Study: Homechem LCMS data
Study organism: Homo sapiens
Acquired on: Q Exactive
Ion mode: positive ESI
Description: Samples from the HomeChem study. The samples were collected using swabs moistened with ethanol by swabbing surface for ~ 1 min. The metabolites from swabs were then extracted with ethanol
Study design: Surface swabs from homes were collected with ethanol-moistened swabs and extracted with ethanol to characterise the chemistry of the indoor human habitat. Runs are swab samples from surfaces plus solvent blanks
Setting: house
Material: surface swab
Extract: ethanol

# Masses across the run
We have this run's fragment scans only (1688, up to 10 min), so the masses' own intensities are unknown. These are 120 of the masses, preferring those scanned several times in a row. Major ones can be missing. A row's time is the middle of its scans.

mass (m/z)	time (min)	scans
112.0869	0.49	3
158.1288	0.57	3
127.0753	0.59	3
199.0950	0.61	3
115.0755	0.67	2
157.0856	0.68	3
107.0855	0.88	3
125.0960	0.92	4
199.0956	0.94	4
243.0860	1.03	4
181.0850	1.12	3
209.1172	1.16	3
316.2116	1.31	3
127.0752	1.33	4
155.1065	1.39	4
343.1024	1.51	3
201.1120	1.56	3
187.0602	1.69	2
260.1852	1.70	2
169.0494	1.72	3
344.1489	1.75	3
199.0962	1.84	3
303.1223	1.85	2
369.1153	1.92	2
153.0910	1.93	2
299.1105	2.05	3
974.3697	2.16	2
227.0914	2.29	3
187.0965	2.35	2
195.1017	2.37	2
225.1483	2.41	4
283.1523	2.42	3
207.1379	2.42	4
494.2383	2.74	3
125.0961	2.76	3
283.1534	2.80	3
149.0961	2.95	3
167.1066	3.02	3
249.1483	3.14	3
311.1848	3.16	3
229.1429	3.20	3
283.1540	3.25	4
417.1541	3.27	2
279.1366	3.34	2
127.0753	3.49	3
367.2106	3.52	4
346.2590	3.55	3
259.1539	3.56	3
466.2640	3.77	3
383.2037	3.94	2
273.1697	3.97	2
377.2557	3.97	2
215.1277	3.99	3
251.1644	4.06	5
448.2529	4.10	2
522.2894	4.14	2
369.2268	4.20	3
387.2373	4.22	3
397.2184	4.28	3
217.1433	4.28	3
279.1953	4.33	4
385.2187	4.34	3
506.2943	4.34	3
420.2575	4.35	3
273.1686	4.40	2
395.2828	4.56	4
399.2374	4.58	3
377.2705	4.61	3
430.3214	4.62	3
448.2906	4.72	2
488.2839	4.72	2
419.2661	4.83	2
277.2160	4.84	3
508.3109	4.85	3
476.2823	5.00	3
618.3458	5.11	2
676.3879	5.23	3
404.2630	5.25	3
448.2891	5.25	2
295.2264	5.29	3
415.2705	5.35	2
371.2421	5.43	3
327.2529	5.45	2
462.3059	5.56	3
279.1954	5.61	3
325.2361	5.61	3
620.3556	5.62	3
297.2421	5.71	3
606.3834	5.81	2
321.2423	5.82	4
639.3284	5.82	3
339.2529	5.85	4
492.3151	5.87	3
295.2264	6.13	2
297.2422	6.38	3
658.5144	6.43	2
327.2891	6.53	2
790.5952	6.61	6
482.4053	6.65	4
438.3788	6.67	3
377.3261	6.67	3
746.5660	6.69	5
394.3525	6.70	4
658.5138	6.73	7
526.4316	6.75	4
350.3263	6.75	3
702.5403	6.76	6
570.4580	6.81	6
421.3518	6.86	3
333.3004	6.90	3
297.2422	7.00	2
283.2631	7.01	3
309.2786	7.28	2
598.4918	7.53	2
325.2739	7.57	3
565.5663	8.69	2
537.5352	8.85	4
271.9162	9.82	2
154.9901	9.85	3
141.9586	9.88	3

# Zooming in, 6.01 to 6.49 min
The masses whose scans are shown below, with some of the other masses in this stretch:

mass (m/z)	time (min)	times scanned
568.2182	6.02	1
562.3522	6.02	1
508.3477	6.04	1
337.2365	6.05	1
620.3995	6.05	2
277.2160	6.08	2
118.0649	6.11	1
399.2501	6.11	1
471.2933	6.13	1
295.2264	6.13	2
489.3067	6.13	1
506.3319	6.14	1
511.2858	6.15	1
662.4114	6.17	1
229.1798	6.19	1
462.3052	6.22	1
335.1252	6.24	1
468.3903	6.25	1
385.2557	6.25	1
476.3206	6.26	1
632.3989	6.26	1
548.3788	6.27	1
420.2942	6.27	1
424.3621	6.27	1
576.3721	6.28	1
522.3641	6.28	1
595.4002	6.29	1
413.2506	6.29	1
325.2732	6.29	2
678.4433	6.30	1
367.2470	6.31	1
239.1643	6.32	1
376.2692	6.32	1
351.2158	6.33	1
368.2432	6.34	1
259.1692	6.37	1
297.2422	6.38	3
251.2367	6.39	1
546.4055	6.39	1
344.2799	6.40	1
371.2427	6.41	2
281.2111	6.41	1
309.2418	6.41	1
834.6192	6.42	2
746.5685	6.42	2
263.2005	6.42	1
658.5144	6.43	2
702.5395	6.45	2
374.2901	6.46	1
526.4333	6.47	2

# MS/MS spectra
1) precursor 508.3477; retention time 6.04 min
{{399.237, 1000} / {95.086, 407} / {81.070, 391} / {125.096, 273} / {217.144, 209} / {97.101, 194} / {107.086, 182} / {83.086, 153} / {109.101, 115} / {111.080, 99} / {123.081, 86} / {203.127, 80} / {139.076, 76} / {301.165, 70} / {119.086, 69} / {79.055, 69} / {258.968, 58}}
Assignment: Best ion formula, uncertain: C23H51NNaO9+. Another ion of the same compound would help confirm this.
Peak formulas, by exact mass: 217.144 C11H21O4+ | 203.127 C10H19O4+ | 139.076 C8H11O2+ | 119.086 C9H11+ | 111.080 C7H11O+ | 109.101 C8H13+ | 107.086 C8H11+ | 97.101 C7H13+ | 95.086 C7H11+ | 83.086 C6H11+ | 81.070 C6H9+ | 79.055 C6H7+

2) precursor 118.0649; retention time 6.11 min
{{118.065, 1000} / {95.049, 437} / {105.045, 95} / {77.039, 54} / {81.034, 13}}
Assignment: Best ion formula, uncertain: C8H8N+.

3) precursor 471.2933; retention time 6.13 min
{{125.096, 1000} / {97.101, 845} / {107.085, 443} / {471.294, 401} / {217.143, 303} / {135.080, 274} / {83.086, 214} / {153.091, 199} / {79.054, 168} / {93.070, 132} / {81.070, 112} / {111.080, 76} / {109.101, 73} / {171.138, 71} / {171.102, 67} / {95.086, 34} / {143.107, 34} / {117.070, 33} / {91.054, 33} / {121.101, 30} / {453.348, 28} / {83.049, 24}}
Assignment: Best ion formula, uncertain: C25H43O8+. Another ion of the same compound would help confirm this.
Peak formulas, by exact mass: 471.294 C25H43O8+ (precursor) | 217.143 C11H21O4+ | 171.138 C10H19O2+ | 171.102 C9H15O3+ | 153.091 C9H13O2+ | 111.080 C7H11O+ | 109.101 C8H13+ | 107.085 C8H11+ | 97.101 C7H13+ | 93.070 C7H9+ | 83.086 C6H11+ | 81.070 C6H9+ | 79.054 C6H7+

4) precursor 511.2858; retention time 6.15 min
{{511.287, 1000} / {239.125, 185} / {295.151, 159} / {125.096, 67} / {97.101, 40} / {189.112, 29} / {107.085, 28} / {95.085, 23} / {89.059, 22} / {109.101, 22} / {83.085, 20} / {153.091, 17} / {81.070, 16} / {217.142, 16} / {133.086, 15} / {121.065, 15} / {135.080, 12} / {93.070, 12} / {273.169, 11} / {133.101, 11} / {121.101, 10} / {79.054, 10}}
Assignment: Ion C25H44NaO9+, likely [M+Na]+ of C25H44O9; structure open. Another ion of the same compound would help confirm this.
Peak formulas, by exact mass: 511.287 C25H44NaO9+ (precursor) | 295.151 C14H24NaO5+ | 273.169 C14H25O5+ | 239.125 C11H20NaO4+ | 189.112 C9H17O4+ | 153.091 C9H13O2+ | 133.101 C10H13+ | 133.086 C6H13O3+ | 121.065 C8H9O+ | 109.101 C8H13+ | 107.085 C8H11+ | 97.101 C7H13+ | 95.085 C7H11+ | 93.070 C7H9+ | 89.059 C4H9O2+ | 83.085 C6H11+ | 81.070 C6H9+ | 79.054 C6H7+

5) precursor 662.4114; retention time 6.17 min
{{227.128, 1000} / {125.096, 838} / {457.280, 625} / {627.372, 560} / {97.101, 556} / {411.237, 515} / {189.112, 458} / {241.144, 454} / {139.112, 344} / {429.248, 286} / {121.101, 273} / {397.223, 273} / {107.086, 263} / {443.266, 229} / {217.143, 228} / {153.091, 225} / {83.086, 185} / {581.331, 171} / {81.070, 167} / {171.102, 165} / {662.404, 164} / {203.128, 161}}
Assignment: Best ion formula, uncertain: C33H60NO12+.
Peak formulas, by exact mass: 662.404 C33H60NO12+ (precursor) | 627.372 C33H55O11+ (H2O + NH3 lost) | 581.331 C31H49O10+ | 457.280 C24H41O8+ | 443.266 C23H39O8+ | 429.248 C22H37O8+ | 411.237 C22H35O7+ | 397.223 C21H33O7+ | 241.144 C13H21O4+ | 227.128 C12H19O4+ | 217.143 C11H21O4+ | 203.128 C10H19O4+ | 189.112 C9H17O4+ | 171.102 C9H15O3+ | 153.091 C9H13O2+ | 139.112 C9H15O+ | 107.086 C8H11+ | 97.101 C7H13+ | 83.086 C6H11+ | 81.070 C6H9+

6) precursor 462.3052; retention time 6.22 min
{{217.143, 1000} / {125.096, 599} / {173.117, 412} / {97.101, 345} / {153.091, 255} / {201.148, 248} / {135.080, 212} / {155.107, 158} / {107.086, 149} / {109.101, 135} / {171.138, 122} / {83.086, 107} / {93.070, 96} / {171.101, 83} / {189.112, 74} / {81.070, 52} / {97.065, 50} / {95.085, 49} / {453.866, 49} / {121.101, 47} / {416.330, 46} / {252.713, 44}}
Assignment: Formula candidates: C23H44NO8+, score 0.71. Top candidate: [M+NH4]+ of C23H40O8. Under C23H44NO8+: fragment formulas: 217.143 C11H21O4+, 201.148 C11H21O3+, 189.112 C9H17O4+, 173.117 C9H17O3+, 171.138 C10H19O2+, 171.101 C9H15O3+, 155.107 C9H15O2+, 153.091 C9H13O2+, 109.101 C8H13+, 107.086 C8H11+, 97.101 C7H13+, 97.065 C6H9O+, 95.085 C7H11+, 93.070 C7H9+, 83.086 C6H11+, 81.070 C6H9+. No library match.

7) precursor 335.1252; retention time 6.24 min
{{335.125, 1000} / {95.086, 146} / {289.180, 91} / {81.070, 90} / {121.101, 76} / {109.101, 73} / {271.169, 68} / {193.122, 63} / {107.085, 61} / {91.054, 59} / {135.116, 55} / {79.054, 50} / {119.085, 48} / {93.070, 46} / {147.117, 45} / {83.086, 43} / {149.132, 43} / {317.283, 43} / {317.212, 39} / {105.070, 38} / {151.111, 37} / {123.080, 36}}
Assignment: Best ion formula, uncertain: C19H20NaO4+.
Peak formulas, by exact mass: 335.125 C19H20NaO4+ (precursor) | 193.122 C12H17O2+ | 151.111 C10H15O+ | 149.132 C11H17+ | 147.117 C11H15+ | 135.116 C10H15+ | 119.085 C9H11+ | 109.101 C8H13+ | 107.085 C8H11+ | 105.070 C8H9+ | 95.086 C7H11+ | 93.070 C7H9+ | 91.054 C7H7+ | 83.086 C6H11+ | 81.070 C6H9+ | 79.054 C6H7+

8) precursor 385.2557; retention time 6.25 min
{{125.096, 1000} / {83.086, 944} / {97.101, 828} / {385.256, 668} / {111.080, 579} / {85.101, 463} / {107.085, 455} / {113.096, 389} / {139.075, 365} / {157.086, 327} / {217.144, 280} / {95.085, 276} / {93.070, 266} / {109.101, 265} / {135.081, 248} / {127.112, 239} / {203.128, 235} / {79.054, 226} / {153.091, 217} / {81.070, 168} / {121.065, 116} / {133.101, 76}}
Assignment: Ion C19H38NaO6+, likely [M+Na]+ of C19H38O6; structure open. Another ion of the same compound would help confirm this.
Peak formulas, by exact mass: 385.256 C19H38NaO6+ (precursor) | 217.144 C11H21O4+ | 203.128 C10H19O4+ | 157.086 C8H13O3+ | 153.091 C9H13O2+ | 139.075 C8H11O2+ | 133.101 C10H13+ | 127.112 C8H15O+ | 121.065 C8H9O+ | 113.096 C7H13O+ | 111.080 C7H11O+ | 109.101 C8H13+ | 107.085 C8H11+ | 97.101 C7H13+ | 95.085 C7H11+ | 93.070 C7H9+ | 85.101 C6H13+ | 83.086 C6H11+ | 81.070 C6H9+ | 79.054 C6H7+

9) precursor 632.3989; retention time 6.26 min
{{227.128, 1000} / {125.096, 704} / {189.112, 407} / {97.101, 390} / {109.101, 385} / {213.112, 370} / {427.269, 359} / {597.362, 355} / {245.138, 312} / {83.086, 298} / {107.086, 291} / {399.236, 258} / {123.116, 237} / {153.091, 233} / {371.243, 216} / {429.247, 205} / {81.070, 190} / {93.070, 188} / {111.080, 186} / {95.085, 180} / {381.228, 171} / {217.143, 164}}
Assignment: Ion C32H58NO11+, likely [M+NH4]+ of C32H54O11; structure open.
Peak formulas, by exact mass: 597.362 C32H53O10+ (H2O + NH3 lost) | 429.247 C22H37O8+ | 427.269 C23H39O7+ | 399.236 C21H35O7+ | 381.228 C21H33O6+ | 371.243 C20H35O6+ | 245.138 C12H21O5+ | 227.128 C12H19O4+ | 217.143 C11H21O4+ | 213.112 C11H17O4+ | 189.112 C9H17O4+ | 153.091 C9H13O2+ | 123.116 C9H15+ | 111.080 C7H11O+ | 109.101 C8H13+ | 107.086 C8H11+ | 97.101 C7H13+ | 95.085 C7H11+ | 93.070 C7H9+ | 83.086 C6H11+ | 81.070 C6H9+

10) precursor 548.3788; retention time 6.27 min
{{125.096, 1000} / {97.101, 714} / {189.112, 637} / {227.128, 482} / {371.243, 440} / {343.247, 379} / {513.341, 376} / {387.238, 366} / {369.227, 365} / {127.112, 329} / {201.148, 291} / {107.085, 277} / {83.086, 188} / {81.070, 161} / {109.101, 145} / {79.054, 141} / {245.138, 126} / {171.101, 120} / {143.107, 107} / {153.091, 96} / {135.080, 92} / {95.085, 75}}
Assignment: Best ion formula, uncertain: C28H54NO9+.
Peak formulas, by exact mass: 513.341 C28H49O8+ (H2O + NH3 lost) | 387.238 C20H35O7+ | 371.243 C20H35O6+ | 343.247 C19H35O5+ | 245.138 C12H21O5+ | 227.128 C12H19O4+ | 201.148 C11H21O3+ | 189.112 C9H17O4+ | 171.101 C9H15O3+ | 153.091 C9H13O2+ | 143.107 C8H15O2+ | 127.112 C8H15O+ | 109.101 C8H13+ | 107.085 C8H11+ | 97.101 C7H13+ | 95.085 C7H11+ | 83.086 C6H11+ | 81.070 C6H9+ | 79.054 C6H7+

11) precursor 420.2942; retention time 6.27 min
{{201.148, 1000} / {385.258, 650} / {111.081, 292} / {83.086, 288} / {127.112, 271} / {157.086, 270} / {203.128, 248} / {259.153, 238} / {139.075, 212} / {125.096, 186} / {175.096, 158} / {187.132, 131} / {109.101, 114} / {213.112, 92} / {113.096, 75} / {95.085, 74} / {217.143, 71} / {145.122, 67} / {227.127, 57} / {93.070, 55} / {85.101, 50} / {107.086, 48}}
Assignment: Best ion formula, uncertain: C21H42NO7+.
Peak formulas, by exact mass: 385.258 C21H37O6+ (H2O + NH3 lost) | 259.153 C13H23O5+ | 227.127 C12H19O4+ | 217.143 C11H21O4+ | 213.112 C11H17O4+ | 203.128 C10H19O4+ | 201.148 C11H21O3+ | 187.132 C10H19O3+ | 175.096 C8H15O4+ | 157.086 C8H13O3+ | 145.122 C8H17O2+ | 139.075 C8H11O2+ | 127.112 C8H15O+ | 113.096 C7H13O+ | 111.081 C7H11O+ | 109.101 C8H13+ | 107.086 C8H11+ | 95.085 C7H11+ | 93.070 C7H9+ | 85.101 C6H13+ | 83.086 C6H11+

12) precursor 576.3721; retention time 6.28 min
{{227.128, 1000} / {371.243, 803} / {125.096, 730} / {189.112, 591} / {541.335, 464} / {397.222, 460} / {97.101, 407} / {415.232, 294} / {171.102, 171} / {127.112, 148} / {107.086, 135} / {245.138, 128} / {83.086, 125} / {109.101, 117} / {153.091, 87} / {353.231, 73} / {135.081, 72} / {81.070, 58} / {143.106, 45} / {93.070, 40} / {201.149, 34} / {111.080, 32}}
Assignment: Best ion formula, uncertain: C29H54NO10+.
Peak formulas, by exact mass: 541.335 C29H49O9+ (H2O + NH3 lost) | 415.232 C21H35O8+ | 371.243 C20H35O6+ | 353.231 C20H33O5+ | 245.138 C12H21O5+ | 227.128 C12H19O4+ | 189.112 C9H17O4+ | 171.102 C9H15O3+ | 153.091 C9H13O2+ | 143.106 C8H15O2+ | 127.112 C8H15O+ | 109.101 C8H13+ | 107.086 C8H11+ | 97.101 C7H13+ | 83.086 C6H11+ | 81.070 C6H9+

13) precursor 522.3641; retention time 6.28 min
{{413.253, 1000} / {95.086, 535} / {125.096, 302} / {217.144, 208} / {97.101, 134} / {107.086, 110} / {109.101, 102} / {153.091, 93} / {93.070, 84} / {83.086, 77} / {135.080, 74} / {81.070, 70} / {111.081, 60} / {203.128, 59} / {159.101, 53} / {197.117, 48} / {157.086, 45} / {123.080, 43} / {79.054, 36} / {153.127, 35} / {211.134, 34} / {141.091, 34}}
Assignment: Best ion formula, uncertain: C26H52NO9+.
Peak formulas, by exact mass: 217.144 C11H21O4+ | 203.128 C10H19O4+ | 197.117 C11H17O3+ | 159.101 C8H15O3+ | 157.086 C8H13O3+ | 153.091 C9H13O2+ | 111.081 C7H11O+ | 109.101 C8H13+ | 107.086 C8H11+ | 97.101 C7H13+ | 95.086 C7H11+ | 93.070 C7H9+ | 83.086 C6H11+ | 81.070 C6H9+

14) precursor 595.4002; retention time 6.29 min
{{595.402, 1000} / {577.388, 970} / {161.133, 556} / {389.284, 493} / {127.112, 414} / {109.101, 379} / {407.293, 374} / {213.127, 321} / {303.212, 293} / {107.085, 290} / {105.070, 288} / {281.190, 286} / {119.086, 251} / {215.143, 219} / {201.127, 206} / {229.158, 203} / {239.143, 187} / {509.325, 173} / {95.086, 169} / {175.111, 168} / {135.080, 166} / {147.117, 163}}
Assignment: Best ion formula, uncertain: C37H55O6+. Another ion of the same compound would help confirm this.
Peak formulas, by exact mass: 595.402 C37H55O6+ (precursor) | 577.388 C37H53O5+ (H2O lost) | 509.325 C32H45O5+ (C5H10O lost) | 407.293 C28H39O2+ | 389.284 C28H37O+ | 303.212 C23H27+ | 281.190 C20H25O+ | 239.143 C17H19O+ | 229.158 C16H21O+ | 215.143 C15H19O+ | 213.127 C15H17O+ | 201.127 C14H17O+ | 175.111 C12H15O+ | 161.133 C12H17+ | 147.117 C11H15+ | 127.112 C8H15O+ | 119.086 C9H11+ | 109.101 C8H13+ | 107.085 C8H11+ | 105.070 C8H9+ | 95.086 C7H11+

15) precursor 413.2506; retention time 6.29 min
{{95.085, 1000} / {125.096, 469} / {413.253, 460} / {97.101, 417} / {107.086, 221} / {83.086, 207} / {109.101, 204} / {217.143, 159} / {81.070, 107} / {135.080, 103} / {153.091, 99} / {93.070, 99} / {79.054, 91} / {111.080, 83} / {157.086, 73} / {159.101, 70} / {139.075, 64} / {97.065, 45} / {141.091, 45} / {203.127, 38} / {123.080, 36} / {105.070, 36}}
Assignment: Small ions: 157.086 C8H13O3+, 109.101 C8H13+, 107.086 C8H11+, 97.101 C7H13+, 95.085 C7H11+, 93.070 C7H9+, 83.086 C6H11+, 81.070 C6H9+, 79.054 C6H7+. Formula candidates: C20H38NaO7+, score 0.20. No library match.

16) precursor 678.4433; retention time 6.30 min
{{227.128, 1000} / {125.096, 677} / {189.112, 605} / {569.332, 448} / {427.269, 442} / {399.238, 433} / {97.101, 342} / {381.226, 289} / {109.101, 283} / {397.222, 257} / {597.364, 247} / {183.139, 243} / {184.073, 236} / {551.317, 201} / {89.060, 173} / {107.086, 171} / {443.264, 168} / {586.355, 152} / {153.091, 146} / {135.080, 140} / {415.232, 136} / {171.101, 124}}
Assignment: Small ions: 109.101 C8H13+, 107.086 C8H11+, 97.101 C7H13+, 89.060 C4H9O2+. Often a marker: 89.060 (polyethylene glycol unit); isomers are possible. Formula: undetermined. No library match.

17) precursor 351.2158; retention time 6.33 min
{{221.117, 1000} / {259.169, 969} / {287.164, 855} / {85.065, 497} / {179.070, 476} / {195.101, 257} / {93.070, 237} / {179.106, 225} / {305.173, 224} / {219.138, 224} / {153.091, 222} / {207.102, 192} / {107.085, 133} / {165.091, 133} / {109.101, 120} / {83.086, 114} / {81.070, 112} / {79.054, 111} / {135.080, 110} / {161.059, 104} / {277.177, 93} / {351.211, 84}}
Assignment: Ion C20H31O5+, likely [M+H]+ of C20H30O5; structure open. A better scan would help confirm this.
Peak formulas, by exact mass: 287.164 C18H23O3+ | 259.169 C17H23O2+ (C3H8O3 lost) | 221.117 C13H17O3+ | 219.138 C14H19O2+ | 207.102 C12H15O3+ | 195.101 C11H15O3+ | 179.106 C11H15O2+ | 179.070 C10H11O3+ | 165.091 C10H13O2+ | 161.059 C10H9O2+ | 153.091 C9H13O2+ | 109.101 C8H13+ | 107.085 C8H11+ | 93.070 C7H9+ | 85.065 C5H9O+ | 83.086 C6H11+ | 81.070 C6H9+ | 79.054 C6H7+

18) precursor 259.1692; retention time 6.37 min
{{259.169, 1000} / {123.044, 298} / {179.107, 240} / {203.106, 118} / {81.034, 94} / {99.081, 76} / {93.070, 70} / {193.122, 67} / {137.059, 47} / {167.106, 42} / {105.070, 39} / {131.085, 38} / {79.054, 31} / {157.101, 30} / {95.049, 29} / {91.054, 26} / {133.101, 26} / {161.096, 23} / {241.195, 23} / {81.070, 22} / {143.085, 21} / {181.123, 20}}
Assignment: Best ion formula, uncertain: C17H23O2+.
Peak formulas, by exact mass: 259.169 C17H23O2+ (precursor) | 203.106 C13H15O2+ (C4H8 lost) | 193.122 C12H17O2+ (C5H6 lost) | 181.123 C11H17O2+ (C6H6 lost) | 179.107 C11H15O2+ (C6H8 lost) | 167.106 C10H15O2+ (C7H8 lost) | 161.096 C11H13O+ (C6H10O lost) | 157.101 C12H13+ | 143.085 C11H11+ | 137.059 C8H9O2+ | 133.101 C10H13+ | 131.085 C10H11+ | 123.044 C7H7O2+ | 105.070 C8H9+ | 99.081 C6H11O+ | 95.049 C6H7O+ | 93.070 C7H9+ | 91.054 C7H7+ | 81.070 C6H9+ | 81.034 C5H5O+ | 79.054 C6H7+

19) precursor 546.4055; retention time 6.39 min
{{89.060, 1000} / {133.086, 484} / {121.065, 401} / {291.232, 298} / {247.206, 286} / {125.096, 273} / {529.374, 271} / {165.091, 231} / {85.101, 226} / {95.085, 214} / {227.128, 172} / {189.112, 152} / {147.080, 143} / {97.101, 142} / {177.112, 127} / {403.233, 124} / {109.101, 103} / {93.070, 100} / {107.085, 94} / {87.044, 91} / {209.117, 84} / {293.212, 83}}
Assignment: Small ions: 133.086 C6H13O3+, 109.101 C8H13+, 107.085 C8H11+, 97.101 C7H13+, 95.085 C7H11+, 93.070 C7H9+, 89.060 C4H9O2+, 87.044 C4H7O2+, 85.101 C6H13+. Often a marker: 133.086 (polyethylene glycol unit), 89.060 (polyethylene glycol unit); isomers are possible. Formula: undetermined. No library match.

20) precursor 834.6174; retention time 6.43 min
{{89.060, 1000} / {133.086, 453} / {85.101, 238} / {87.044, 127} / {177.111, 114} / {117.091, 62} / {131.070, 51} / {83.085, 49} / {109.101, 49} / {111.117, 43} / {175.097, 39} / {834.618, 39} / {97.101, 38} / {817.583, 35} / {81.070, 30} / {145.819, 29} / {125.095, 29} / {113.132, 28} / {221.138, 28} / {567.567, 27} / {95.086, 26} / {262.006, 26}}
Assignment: Tentatively CCCCCCCCCCCCCOCCOCCOCCOCCOCCOCCOCCOCCOCCOCCOCCOCCOCCOCCO or a related isomer (C41H84O15, [M+NH4]+).
Peak formulas, by exact mass: 834.618 C41H88NO15+ (precursor) | 177.111 C8H17O4+ | 133.086 C6H13O3+ | 131.070 C6H11O3+ | 117.091 C6H13O2+ | 111.117 C8H15+ | 109.101 C8H13+ | 89.060 C4H9O2+ | 87.044 C4H7O2+ | 85.101 C6H13+ | 83.085 C6H11+
Possible structures for C41H84O15 [M+NH4]+ (probability): CCCCCCCCCCCCCOCCOCCOCCOCCOCCOCCOCCOCCOCCOCCOCCOCCOCCOCCO (0.37) | CC(C)CCCCCCCCCCOCCOCCOCCOCCOCCOCCOCCOCCOCCOCCOCCOCCOCCOCCO (0.05) | other (0.58)

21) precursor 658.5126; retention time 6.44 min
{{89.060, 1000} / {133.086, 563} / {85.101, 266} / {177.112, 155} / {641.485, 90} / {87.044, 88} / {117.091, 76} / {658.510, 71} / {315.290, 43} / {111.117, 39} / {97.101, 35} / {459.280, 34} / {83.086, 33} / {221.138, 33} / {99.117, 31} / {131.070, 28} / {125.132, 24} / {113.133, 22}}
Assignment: Tentatively C13-Alcohol-10-ethoxylate, CCCCCCCCCCCCCOCCOCCOCCOCCOCCOCCOCCOCCOCCOCCO or a related isomer (C33H68O11, [M+NH4]+).
Peak formulas, by exact mass: 658.510 C33H72NO11+ (precursor) | 641.485 C33H69O11+ (NH3 lost) | 315.290 C19H39O3+ | 177.112 C8H17O4+ | 133.086 C6H13O3+ | 117.091 C6H13O2+ | 89.060 C4H9O2+ | 87.044 C4H7O2+ | 85.101 C6H13+
Possible structures for C33H68O11 [M+NH4]+ (probability): C13-Alcohol-10-ethoxylate, CCCCCCCCCCCCCOCCOCCOCCOCCOCCOCCOCCOCCOCCOCCO (0.41) | CC(C)CCCCCCCCCCOCCOCCOCCOCCOCCOCCOCCOCCOCCOCCO (0.05) | other (0.54)

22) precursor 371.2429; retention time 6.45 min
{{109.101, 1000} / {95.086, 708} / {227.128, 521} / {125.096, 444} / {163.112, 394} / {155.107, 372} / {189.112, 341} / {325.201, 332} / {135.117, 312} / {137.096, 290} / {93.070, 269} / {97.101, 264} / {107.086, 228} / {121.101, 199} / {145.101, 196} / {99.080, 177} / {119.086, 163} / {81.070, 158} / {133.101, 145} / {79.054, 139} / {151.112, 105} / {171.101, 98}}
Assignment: Ion C20H35O6+, likely [M+H]+ of C20H34O6; structure open.
Peak formulas, by exact mass: 325.201 C18H29O5+ (C2H6O lost) | 227.128 C12H19O4+ | 189.112 C9H17O4+ | 171.101 C9H15O3+ | 163.112 C11H15O+ | 155.107 C9H15O2+ | 151.112 C10H15O+ | 145.101 C11H13+ | 137.096 C9H13O+ | 135.117 C10H15+ | 133.101 C10H13+ | 119.086 C9H11+ | 109.101 C8H13+ | 107.086 C8H11+ | 99.080 C6H11O+ | 97.101 C7H13+ | 95.086 C7H11+ | 93.070 C7H9+ | 81.070 C6H9+ | 79.054 C6H7+

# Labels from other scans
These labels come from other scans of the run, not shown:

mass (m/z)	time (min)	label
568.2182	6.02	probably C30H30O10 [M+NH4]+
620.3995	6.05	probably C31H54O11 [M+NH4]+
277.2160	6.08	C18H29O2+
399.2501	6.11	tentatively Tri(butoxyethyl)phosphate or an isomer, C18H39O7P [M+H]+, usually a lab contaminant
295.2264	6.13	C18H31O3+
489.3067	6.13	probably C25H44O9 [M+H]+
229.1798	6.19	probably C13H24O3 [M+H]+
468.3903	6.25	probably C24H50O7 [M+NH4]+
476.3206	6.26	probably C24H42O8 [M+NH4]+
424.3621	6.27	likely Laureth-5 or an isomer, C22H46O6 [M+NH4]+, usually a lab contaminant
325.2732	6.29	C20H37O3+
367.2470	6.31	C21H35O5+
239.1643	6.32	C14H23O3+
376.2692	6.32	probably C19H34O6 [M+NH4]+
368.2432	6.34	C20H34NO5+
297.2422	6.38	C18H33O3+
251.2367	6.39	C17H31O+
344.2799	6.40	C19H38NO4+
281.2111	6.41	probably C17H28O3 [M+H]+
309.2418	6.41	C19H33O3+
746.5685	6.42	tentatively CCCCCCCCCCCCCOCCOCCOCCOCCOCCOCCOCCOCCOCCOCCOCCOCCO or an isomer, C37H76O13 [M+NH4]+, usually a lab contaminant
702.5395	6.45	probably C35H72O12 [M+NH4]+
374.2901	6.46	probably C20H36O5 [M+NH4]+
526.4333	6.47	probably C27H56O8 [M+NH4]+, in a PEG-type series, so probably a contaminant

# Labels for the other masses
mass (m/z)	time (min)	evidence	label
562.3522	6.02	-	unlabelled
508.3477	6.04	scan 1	tentatively C23H51NNaO9+
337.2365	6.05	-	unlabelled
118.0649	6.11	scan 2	tentatively C8H8N+
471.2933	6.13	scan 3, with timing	probably [M+H-H2O]+ of the molecule that gives 511.2858 (C25H44O9)
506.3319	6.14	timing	probably [M+NH4]+ of the molecule that gives 511.2858 (C25H44O9)
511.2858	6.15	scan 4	probably C25H44O9 [M+Na]+
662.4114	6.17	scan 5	tentatively C33H60NO12+
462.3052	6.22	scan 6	unlabelled
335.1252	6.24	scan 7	tentatively C19H20NaO4+
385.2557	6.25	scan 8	probably C19H38O6 [M+Na]+
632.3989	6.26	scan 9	probably C32H54O11 [M+NH4]+
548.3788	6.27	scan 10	tentatively C28H54NO9+
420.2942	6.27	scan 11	tentatively C21H42NO7+
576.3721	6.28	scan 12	tentatively C29H54NO10+
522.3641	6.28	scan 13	tentatively C26H52NO9+
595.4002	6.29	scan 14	tentatively C37H55O6+
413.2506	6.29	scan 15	unlabelled
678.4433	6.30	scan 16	unlabelled
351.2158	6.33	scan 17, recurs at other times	probably C20H30O5 [M+H]+ (perhaps background, or a peak's tail)
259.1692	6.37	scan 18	tentatively C17H23O2+
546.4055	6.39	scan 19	unlabelled
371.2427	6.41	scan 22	probably C20H34O6 [M+H]+
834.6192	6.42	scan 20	tentatively CCCCCCCCCCCCCOCCOCCOCCOCCOCCOCCOCCOCCOCCOCCOCCOCCOCCOCCO or an isomer, C41H84O15 [M+NH4]+, usually a lab contaminant
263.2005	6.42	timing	probably [M+H-H2O]+ of the molecule that gives 281.2111 (C17H28O3)
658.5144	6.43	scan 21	tentatively C13-Alcohol-10-ethoxylate or an isomer, C33H68O11 [M+NH4]+, usually a lab contaminant

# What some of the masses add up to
- At 6.15 min, 3 masses probably come from one molecule, C25H44O9: 511.2858 [M+Na]+, 506.3319 [M+NH4]+ and 471.2933 [M+H-H2O]+.
- At 6.41 min, 2 masses probably come from one molecule, C17H28O3: 281.2111 [M+H]+ and 263.2005 [M+H-H2O]+.